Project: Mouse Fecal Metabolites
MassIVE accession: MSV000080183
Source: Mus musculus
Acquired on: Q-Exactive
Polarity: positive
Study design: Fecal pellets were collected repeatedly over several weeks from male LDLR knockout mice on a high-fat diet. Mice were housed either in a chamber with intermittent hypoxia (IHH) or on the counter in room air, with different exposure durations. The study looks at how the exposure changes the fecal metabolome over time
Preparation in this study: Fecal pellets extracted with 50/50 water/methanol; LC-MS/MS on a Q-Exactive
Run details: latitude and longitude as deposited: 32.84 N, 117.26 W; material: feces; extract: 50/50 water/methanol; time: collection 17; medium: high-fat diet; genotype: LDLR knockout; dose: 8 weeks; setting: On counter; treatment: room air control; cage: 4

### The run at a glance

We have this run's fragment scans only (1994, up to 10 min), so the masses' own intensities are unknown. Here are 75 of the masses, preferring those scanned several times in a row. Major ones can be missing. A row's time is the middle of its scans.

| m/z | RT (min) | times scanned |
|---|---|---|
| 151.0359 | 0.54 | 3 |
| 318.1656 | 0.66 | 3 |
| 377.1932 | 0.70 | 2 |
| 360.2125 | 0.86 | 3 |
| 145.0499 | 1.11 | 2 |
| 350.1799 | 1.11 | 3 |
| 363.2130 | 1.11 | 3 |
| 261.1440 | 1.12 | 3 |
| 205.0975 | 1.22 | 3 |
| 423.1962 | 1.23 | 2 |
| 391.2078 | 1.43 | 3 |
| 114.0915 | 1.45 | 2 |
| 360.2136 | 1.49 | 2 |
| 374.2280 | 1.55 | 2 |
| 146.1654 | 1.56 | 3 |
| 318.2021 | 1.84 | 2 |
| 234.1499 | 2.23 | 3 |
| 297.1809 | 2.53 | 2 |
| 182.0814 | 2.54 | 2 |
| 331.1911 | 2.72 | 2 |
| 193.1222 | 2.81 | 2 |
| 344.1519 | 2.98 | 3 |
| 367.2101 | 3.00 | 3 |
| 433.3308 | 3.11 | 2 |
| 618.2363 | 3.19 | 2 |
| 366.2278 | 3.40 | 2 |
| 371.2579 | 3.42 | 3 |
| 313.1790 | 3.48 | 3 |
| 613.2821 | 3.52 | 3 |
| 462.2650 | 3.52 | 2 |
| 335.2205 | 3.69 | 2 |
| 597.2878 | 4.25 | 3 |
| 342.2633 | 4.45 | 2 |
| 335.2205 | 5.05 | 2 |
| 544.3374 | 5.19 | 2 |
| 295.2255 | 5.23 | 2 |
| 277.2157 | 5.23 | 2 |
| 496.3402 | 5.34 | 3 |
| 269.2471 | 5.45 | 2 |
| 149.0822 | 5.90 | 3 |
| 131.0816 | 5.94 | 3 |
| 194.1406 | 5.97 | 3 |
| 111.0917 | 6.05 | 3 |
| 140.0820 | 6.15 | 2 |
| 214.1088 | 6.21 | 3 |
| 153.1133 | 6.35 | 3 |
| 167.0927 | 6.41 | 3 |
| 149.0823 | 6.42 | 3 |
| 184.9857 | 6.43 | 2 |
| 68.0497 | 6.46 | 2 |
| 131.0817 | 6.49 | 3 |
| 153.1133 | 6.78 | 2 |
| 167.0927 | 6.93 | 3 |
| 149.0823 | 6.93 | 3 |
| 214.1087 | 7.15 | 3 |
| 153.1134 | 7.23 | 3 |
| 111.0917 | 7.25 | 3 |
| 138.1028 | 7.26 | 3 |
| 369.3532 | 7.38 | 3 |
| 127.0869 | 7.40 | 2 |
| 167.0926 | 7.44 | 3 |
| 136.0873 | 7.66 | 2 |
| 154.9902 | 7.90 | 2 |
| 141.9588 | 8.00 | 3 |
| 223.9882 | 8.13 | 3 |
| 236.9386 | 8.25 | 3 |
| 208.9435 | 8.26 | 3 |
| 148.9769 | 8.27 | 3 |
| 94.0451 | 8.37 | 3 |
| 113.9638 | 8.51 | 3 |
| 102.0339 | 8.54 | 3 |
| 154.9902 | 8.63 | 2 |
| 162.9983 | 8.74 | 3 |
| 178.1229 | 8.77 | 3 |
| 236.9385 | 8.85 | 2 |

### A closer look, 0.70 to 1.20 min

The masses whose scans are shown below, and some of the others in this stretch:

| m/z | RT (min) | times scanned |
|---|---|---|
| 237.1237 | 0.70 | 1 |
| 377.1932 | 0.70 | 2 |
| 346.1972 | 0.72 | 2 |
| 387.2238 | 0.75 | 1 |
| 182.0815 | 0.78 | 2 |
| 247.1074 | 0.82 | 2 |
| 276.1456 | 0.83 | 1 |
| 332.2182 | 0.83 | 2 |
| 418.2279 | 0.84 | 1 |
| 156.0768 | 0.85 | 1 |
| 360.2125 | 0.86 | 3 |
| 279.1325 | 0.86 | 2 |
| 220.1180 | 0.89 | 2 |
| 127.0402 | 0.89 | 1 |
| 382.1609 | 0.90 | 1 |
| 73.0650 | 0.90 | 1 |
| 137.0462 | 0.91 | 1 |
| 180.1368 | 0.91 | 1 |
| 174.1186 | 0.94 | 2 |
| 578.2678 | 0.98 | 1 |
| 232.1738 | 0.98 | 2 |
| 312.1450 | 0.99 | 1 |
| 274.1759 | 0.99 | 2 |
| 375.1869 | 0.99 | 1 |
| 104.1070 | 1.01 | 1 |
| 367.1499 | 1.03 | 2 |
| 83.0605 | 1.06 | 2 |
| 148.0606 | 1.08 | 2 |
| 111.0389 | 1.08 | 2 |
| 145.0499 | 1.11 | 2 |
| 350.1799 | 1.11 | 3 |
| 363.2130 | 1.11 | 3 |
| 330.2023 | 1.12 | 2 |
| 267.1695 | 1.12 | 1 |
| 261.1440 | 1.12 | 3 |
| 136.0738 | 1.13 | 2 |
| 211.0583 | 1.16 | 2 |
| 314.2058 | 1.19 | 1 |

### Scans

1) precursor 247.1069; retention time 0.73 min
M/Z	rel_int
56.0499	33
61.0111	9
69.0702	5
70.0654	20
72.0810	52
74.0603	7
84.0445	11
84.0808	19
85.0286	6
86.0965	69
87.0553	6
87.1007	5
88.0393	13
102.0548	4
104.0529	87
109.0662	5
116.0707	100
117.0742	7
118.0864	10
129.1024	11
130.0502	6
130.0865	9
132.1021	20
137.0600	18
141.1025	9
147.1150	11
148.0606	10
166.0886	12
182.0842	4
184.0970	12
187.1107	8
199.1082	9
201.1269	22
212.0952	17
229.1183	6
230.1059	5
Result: By mass alone: 130.0502 C5H8NO3+, 118.0864 C5H12NO2+, 116.0707 C5H10NO2+, 88.0393 C3H6NO2+, 87.0553 C3H7N2O+, 86.0965 C5H12N+, 85.0286 C4H5O2+, 84.0808 C5H10N+, 84.0445 C4H6NO+, 74.0603 C3H8NO+, 72.0810 C4H10N+, 70.0654 C4H8N+, 56.0499 C3H6N+.

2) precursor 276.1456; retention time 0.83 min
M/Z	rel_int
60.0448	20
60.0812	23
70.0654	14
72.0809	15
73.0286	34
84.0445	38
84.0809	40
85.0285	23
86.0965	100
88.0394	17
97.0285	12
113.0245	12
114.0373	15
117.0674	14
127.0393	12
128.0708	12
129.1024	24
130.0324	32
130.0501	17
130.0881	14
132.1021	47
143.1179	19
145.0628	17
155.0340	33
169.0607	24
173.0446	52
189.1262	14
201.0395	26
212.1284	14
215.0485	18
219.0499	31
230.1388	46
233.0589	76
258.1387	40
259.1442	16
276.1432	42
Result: Losses from the precursor: CH2O2 + H2O to 212.1284, C6H10O4 to 130.0881. By mass alone: 130.0501 C5H8NO3+, 113.0245 C5H5O3+, 88.0394 C3H6NO2+, 86.0965 C5H12N+, 85.0285 C4H5O2+, 84.0809 C5H10N+, 84.0445 C4H6NO+, 73.0286 C3H5O2+, 72.0809 C4H10N+, 70.0654 C4H8N+, 60.0812 C3H10N+, 60.0448 C2H6NO+.

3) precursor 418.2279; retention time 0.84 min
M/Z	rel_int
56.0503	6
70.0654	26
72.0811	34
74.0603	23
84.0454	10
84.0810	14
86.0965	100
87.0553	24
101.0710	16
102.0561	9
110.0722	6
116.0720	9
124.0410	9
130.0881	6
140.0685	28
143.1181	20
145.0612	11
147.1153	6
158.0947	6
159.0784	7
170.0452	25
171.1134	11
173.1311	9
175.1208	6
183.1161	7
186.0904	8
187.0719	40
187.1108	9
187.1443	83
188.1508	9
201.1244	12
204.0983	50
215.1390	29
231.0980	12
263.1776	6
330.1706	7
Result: Ion C17H32N5O7+, likely [M+H]+ of C17H31N5O7; structure open. Confidence 0.98. Class: Polypeptides.
Peak assignments: 56.0503 C3H6N+; 70.0654 C4H8N+; 72.0811 C4H10N+; 74.0603 C3H8NO+; 84.0454 C4H6NO+; 84.0810 C5H10N+; 86.0965 C5H12N+; 87.0553 C3H7N2O+; 101.0710 C4H9N2O+; 102.0561 C4H8NO2+; 110.0722 C5H8N3+; 140.0685 C5H8N4O+•; 143.1181 C7H15N2O+; 145.0612 C5H9N2O3+; 171.1134 C8H15N2O2+; 183.1161 C14H15+; 187.0719 C7H11N2O4+; 187.1108 C13H15O+; 187.1443 C9H19N2O2+; 188.1508 C7H18N5O+; 201.1244 C9H17N2O3+; 204.0983 C7H14N3O4+; 215.1390 C10H19N2O3+; 231.0980 C9H15N2O5+
Candidates for C17H31N5O7 [M+H]+, with the chance of each: CC(C)CC(NC(=O)C(N)C(C)O)C(=O)NC(CC(N)=O)C(=O)NC(C)C(=O)O (in silico) 0.10; CCC(C)C(NC(=O)C(N)C(C)O)C(=O)NC(CC(N)=O)C(=O)NC(C)C(=O)O (in silico) 0.04; other 0.86

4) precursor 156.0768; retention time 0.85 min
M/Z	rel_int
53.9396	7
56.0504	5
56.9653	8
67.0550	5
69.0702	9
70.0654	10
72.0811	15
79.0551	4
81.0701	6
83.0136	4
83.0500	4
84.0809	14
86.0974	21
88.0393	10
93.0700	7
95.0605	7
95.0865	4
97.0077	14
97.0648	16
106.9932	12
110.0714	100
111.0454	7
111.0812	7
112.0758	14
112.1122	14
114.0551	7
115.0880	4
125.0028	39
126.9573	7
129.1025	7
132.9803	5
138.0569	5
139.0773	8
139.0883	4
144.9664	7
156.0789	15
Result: [M+H]+ of C6H9N3O2, probably histidine, NC(Cc1c[nH]cn1)C(=O)O. Confidence 0.75. Class: Carboxylic acids and derivatives.
Peak assignments: 56.0504 C3H6N+; 67.0550 C5H7+ (loss of CH3N3O2); 69.0702 C5H9+ (loss of CHN3O2); 70.0654 C4H8N+ (loss of C2H2N2O2); 72.0811 C4H10N+ (loss of C2N2O2); 83.0136 C4H3O2+ (loss of C2H7N3); 83.0500 C5H7O+ (loss of CH3N3O); 84.0809 C5H10N+ (loss of CN2O2); 88.0393 C3H6NO2+ (loss of C3H4N2); 95.0605 C5H7N2+ (loss of CH3NO2); 110.0714 C5H8N3+ histidine immonium; 114.0551 C5H8NO2+ (loss of CH2N2)
Candidates for C6H9N3O2 [M+H]+, with the chance of each: histidine, NC(Cc1c[nH]cn1)C(=O)O 0.75; other 0.25

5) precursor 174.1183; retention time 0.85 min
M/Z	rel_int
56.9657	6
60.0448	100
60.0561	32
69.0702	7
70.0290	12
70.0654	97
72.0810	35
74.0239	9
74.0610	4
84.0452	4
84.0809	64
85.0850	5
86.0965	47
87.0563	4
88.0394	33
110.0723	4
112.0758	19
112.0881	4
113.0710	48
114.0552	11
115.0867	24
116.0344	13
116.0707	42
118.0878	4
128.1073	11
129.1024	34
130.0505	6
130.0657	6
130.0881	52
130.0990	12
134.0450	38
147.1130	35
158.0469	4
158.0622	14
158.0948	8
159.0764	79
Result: Not annotated.

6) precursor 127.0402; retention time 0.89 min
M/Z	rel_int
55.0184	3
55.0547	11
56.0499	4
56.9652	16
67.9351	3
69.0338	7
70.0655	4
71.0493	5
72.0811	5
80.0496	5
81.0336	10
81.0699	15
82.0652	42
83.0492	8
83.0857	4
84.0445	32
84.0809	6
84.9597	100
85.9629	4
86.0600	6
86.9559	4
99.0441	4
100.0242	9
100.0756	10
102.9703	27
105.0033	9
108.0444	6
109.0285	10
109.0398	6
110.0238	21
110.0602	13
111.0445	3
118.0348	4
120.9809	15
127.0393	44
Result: Losses from the precursor: CH2O2 to 81.0336. By mass alone: 55.0547 C4H7+.

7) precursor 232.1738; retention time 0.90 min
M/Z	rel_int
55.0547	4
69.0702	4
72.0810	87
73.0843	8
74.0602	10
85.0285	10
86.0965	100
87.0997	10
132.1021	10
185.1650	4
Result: Ion C11H23N2O3+, likely [M+H]+ of C11H22N2O3; structure open. Confidence 0.93. Class: Carboxylic acids and derivatives. The selected precursor is its M+1 isotope peak.

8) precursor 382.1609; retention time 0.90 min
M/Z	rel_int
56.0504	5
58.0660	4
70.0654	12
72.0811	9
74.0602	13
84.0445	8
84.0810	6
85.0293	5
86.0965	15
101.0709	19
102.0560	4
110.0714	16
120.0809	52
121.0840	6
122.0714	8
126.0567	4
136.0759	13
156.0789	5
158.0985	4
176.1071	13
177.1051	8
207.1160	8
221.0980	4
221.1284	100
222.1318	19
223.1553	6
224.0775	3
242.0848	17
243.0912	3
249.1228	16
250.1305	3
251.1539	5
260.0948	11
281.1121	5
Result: [M+H]+ of C17H23N3O7; probably Thr-Phe-Asp, CC(O)C(N)C(=O)NC(Cc1ccccc1)C(=O)NC(CC(=O)O)C(=O)O or a near isomer. Confidence 0.72. Class: Polypeptides.
Peak assignments: 56.0504 C3H6N+; 58.0660 C3H8N+; 70.0654 C4H8N+; 72.0811 C4H10N+; 74.0602 C3H8NO+; 84.0445 C4H6NO+; 84.0810 C5H10N+; 85.0293 C4H5O2+; 86.0965 C5H12N+; 101.0709 C4H9N2O+; 110.0714 C5H8N3+; 120.0809 C8H10N+; 122.0714 C6H8N3+; 136.0759 C8H10NO+; 176.1071 C11H14NO+; 207.1160 C16H15+; 221.1284 C12H17N2O2+; 249.1228 C13H17N2O3+; 281.1121 C13H17N2O5+

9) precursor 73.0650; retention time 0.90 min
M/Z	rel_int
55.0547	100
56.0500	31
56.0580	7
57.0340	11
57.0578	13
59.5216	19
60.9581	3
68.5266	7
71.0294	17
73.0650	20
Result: Ion C4H9O+, likely [M+H]+ of C4H8O; structure open. Confidence 0.99. Class: Organooxygen compounds.
Peak assignments: 55.0547 C4H7+ (loss of H2O); 57.0340 C3H5O+ (loss of CH4); 73.0650 C4H9O+ (precursor)
Candidates for C4H8O [M+H]+, with the chance of each: 2-methylpropanal, CC(C)C=O 0.39; Butanone, CCC(C)=O 0.11; other 0.50

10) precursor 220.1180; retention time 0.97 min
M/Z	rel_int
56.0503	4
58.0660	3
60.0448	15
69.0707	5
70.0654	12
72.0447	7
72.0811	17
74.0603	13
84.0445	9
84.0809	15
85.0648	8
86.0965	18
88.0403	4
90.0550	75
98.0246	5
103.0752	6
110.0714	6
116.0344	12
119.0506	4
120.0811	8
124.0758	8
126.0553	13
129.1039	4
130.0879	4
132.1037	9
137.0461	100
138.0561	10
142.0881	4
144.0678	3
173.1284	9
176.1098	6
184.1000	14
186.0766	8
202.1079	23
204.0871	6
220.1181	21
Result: Ion C9H18NO5+, likely [M+H]+ of C9H17NO5; structure open. Confidence 0.98.
Peak assignments: 60.0448 C2H6NO+; 69.0707 C5H9+; 70.0654 C4H8N+; 72.0447 C3H6NO+; 72.0811 C4H10N+; 74.0603 C3H8NO+; 84.0445 C4H6NO+; 84.0809 C5H10N+; 85.0648 C5H9O+; 86.0965 C5H12N+; 90.0550 C3H8NO2+; 98.0246 C4H4NO2+; 103.0752 C5H11O2+; 116.0344 C4H6NO3+; 120.0811 C8H10N+; 124.0758 C7H10NO+; 126.0553 C6H8NO2+; 137.0461 C7H7NO2+•; 138.0561 C7H8NO2+; 186.0766 C8H12NO4+; 202.1079 C9H16NO4+ (loss of H2O); 204.0871 C8H14NO5+ (loss of CH4); 220.1181 C9H18NO5+ (precursor)
Candidates for C9H17NO5 [M+H]+, with the chance of each: pantothenic acid, CC(C)(CO)C(O)C(=O)NCCC(=O)O 0.35; 2-[(2,4-dihydroxy-3,3-dimethylbutanoyl)amino]propanoic acid, CC(NC(=O)C(O)C(C)(C)CO)C(=O)O 0.05; other 0.60

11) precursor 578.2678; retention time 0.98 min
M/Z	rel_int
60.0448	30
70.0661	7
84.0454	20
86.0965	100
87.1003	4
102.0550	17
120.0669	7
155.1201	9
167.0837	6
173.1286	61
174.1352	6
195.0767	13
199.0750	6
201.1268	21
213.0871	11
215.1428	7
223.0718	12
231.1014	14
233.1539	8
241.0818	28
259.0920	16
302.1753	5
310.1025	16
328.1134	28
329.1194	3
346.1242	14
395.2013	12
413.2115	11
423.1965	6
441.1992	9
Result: Ion C23H40N5O12+, likely [M+H]+ of C23H39N5O12; structure open. Confidence 0.95. Class: Polypeptides.
Peak assignments: 60.0448 C2H6NO+; 70.0661 C4H8N+; 84.0454 C4H6NO+; 86.0965 C5H12N+; 102.0550 C4H8NO2+; 173.1286 C8H17N2O2+; 174.1352 C6H16N5O+; 195.0767 C9H11N2O3+; 199.0750 C13H11O2+; 201.1268 C14H17O+; 213.0871 C9H13N2O4+; 215.1428 C15H19O+; 223.0718 C10H11N2O4+; 231.1014 C14H15O3+; 233.1539 C15H21O2+; 241.0818 C10H13N2O5+; 259.0920 C10H15N2O6+; 302.1753 C18H24NO3+; 310.1025 C13H16N3O6+; 328.1134 C13H18N3O7+; 346.1242 C13H20N3O8+; 395.2013 C16H31N2O9+; 413.2115 C16H33N2O10+
Candidates for C23H39N5O12 [M+H]+, with the chance of each: CCC(C)C(NC(=O)C(CO)NC(=O)C(CCC(=O)O)NC(=O)C(N)CCC(=O)O)C(=O)NC(C(=O)O)C(C)O (in silico) 0.10; other 0.90

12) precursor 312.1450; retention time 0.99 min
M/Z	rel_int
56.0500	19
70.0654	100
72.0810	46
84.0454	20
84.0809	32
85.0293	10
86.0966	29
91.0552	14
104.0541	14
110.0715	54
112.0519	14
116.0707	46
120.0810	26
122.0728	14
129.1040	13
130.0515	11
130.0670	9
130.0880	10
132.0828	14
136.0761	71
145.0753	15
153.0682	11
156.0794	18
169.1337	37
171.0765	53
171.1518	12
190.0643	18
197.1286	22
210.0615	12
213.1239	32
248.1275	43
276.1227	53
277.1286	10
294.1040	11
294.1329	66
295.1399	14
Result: Tentative composition C15H22NO6+. Confidence 0.69.
Peak assignments: 56.0500 C3H6N+; 70.0654 C4H8N+; 72.0810 C4H10N+; 84.0454 C4H6NO+; 84.0809 C5H10N+; 85.0293 C4H5O2+; 86.0966 C5H12N+; 91.0552 C7H7+; 116.0707 C5H10NO2+; 120.0810 C8H10N+; 122.0728 C8H10O+•; 136.0761 C8H10NO+; 248.1275 C14H18NO3+ (loss of CH2O2 + H2O); 276.1227 C15H18NO4+ (loss of 2 H2O); 294.1329 C15H20NO5+ (loss of H2O); 295.1399 C15H21NO5+•

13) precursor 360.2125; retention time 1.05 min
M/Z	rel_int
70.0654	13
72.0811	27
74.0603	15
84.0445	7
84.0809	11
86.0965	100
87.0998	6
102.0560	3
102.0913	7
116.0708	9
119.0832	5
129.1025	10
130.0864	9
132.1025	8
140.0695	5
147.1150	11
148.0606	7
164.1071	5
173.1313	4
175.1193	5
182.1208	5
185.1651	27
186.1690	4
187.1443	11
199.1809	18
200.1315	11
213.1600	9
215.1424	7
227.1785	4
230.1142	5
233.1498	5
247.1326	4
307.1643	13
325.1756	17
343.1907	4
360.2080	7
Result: Ion C16H30N3O6+, likely [M+H]+ of C16H29N3O6; structure open. Confidence 0.96.
Peak assignments: 70.0654 C4H8N+; 72.0811 C4H10N+; 74.0603 C3H8NO+; 84.0445 C4H6NO+; 84.0809 C5H10N+; 86.0965 C5H12N+; 102.0913 C5H12NO+; 116.0708 C5H10NO2+; 129.1025 C6H13N2O+; 130.0864 C6H12NO2+; 132.1025 C6H14NO2+; 148.0606 C5H10NO4+; 164.1071 C10H14NO+; 185.1651 C10H21N2O+; 187.1443 C9H19N2O2+; 199.1809 C11H23N2O+; 200.1315 C13H16N2+•; 213.1600 C11H21N2O2+; 215.1424 C15H19O+; 230.1142 C9H16N3O4+; 233.1498 C10H21N2O4+; 307.1643 C16H23N2O4+ (loss of 2 H2O + NH3); 325.1756 C16H25N2O5+ (loss of H2O + NH3)
Candidates for C16H29N3O6 [M+H]+, with the chance of each: Leu-Val-Glu, CC(C)CC(N)C(=O)NC(C(=O)NC(CCC(=O)O)C(=O)O)C(C)C 0.08; Val-Leu-Glu, CC(C)CC(NC(=O)C(N)C(C)C)C(=O)NC(CCC(=O)O)C(=O)O 0.06; other 0.86

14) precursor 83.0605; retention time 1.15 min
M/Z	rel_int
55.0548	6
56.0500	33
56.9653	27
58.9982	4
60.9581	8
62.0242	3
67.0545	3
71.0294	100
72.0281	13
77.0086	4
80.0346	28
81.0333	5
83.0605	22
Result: Tentative composition C4H7N2+. This spectrum alone may not be enough to confirm it. Much of the strong signal is not assigned to this ion.

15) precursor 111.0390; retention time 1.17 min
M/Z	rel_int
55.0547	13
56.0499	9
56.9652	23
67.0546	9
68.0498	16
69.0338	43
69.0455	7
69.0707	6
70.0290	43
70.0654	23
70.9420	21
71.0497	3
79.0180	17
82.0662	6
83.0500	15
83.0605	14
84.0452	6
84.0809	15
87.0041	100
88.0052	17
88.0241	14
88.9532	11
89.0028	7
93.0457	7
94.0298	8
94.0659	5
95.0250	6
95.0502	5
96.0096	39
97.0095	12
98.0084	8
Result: No confident match or formula.

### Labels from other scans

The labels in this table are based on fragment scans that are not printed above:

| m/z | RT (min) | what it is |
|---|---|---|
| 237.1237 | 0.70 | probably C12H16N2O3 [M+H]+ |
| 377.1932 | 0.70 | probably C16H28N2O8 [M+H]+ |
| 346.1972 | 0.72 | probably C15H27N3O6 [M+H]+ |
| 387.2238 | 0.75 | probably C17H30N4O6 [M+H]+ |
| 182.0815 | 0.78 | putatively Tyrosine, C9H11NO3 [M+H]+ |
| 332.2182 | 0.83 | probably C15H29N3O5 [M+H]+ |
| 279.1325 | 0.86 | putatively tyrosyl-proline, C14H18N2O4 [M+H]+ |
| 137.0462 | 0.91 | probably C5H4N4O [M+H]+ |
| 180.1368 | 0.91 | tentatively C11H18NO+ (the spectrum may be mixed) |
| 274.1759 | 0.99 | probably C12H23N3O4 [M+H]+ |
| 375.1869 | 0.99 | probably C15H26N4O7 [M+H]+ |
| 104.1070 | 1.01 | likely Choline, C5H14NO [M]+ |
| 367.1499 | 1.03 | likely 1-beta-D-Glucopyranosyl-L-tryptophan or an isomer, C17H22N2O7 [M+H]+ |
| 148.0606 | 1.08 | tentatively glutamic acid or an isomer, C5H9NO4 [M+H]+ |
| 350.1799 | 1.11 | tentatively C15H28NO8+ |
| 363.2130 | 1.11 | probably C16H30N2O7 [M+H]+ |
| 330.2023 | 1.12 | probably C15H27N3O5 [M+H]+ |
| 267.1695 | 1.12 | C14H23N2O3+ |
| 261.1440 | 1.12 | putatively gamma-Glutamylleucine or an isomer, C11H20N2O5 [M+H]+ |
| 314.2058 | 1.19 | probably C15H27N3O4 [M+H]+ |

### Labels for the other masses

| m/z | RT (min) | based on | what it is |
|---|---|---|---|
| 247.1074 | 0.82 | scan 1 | unassigned |
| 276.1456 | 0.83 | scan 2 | unassigned |
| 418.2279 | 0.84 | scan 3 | probably C17H31N5O7 [M+H]+ |
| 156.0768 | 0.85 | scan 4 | likely histidine, C6H9N3O2 [M+H]+ |
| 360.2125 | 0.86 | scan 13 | probably C16H29N3O6 [M+H]+ |
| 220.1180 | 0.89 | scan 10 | probably C9H17NO5 [M+H]+ |
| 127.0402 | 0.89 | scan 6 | unassigned |
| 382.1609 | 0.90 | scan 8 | likely Thr-Phe-Asp or an isomer, C17H23N3O7 [M+H]+ |
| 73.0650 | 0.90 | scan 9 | probably C4H8O [M+H]+ |
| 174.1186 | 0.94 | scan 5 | unassigned |
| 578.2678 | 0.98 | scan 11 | probably C23H39N5O12 [M+H]+ |
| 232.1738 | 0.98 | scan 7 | perhaps an isotope peak of C11H23N2O3+ |
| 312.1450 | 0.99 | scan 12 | tentatively C15H22NO6+ |
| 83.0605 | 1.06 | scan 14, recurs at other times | tentatively C4H7N2+ (the spectrum may be mixed) (perhaps background, or a peak's tail) |
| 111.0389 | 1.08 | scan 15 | unassigned |
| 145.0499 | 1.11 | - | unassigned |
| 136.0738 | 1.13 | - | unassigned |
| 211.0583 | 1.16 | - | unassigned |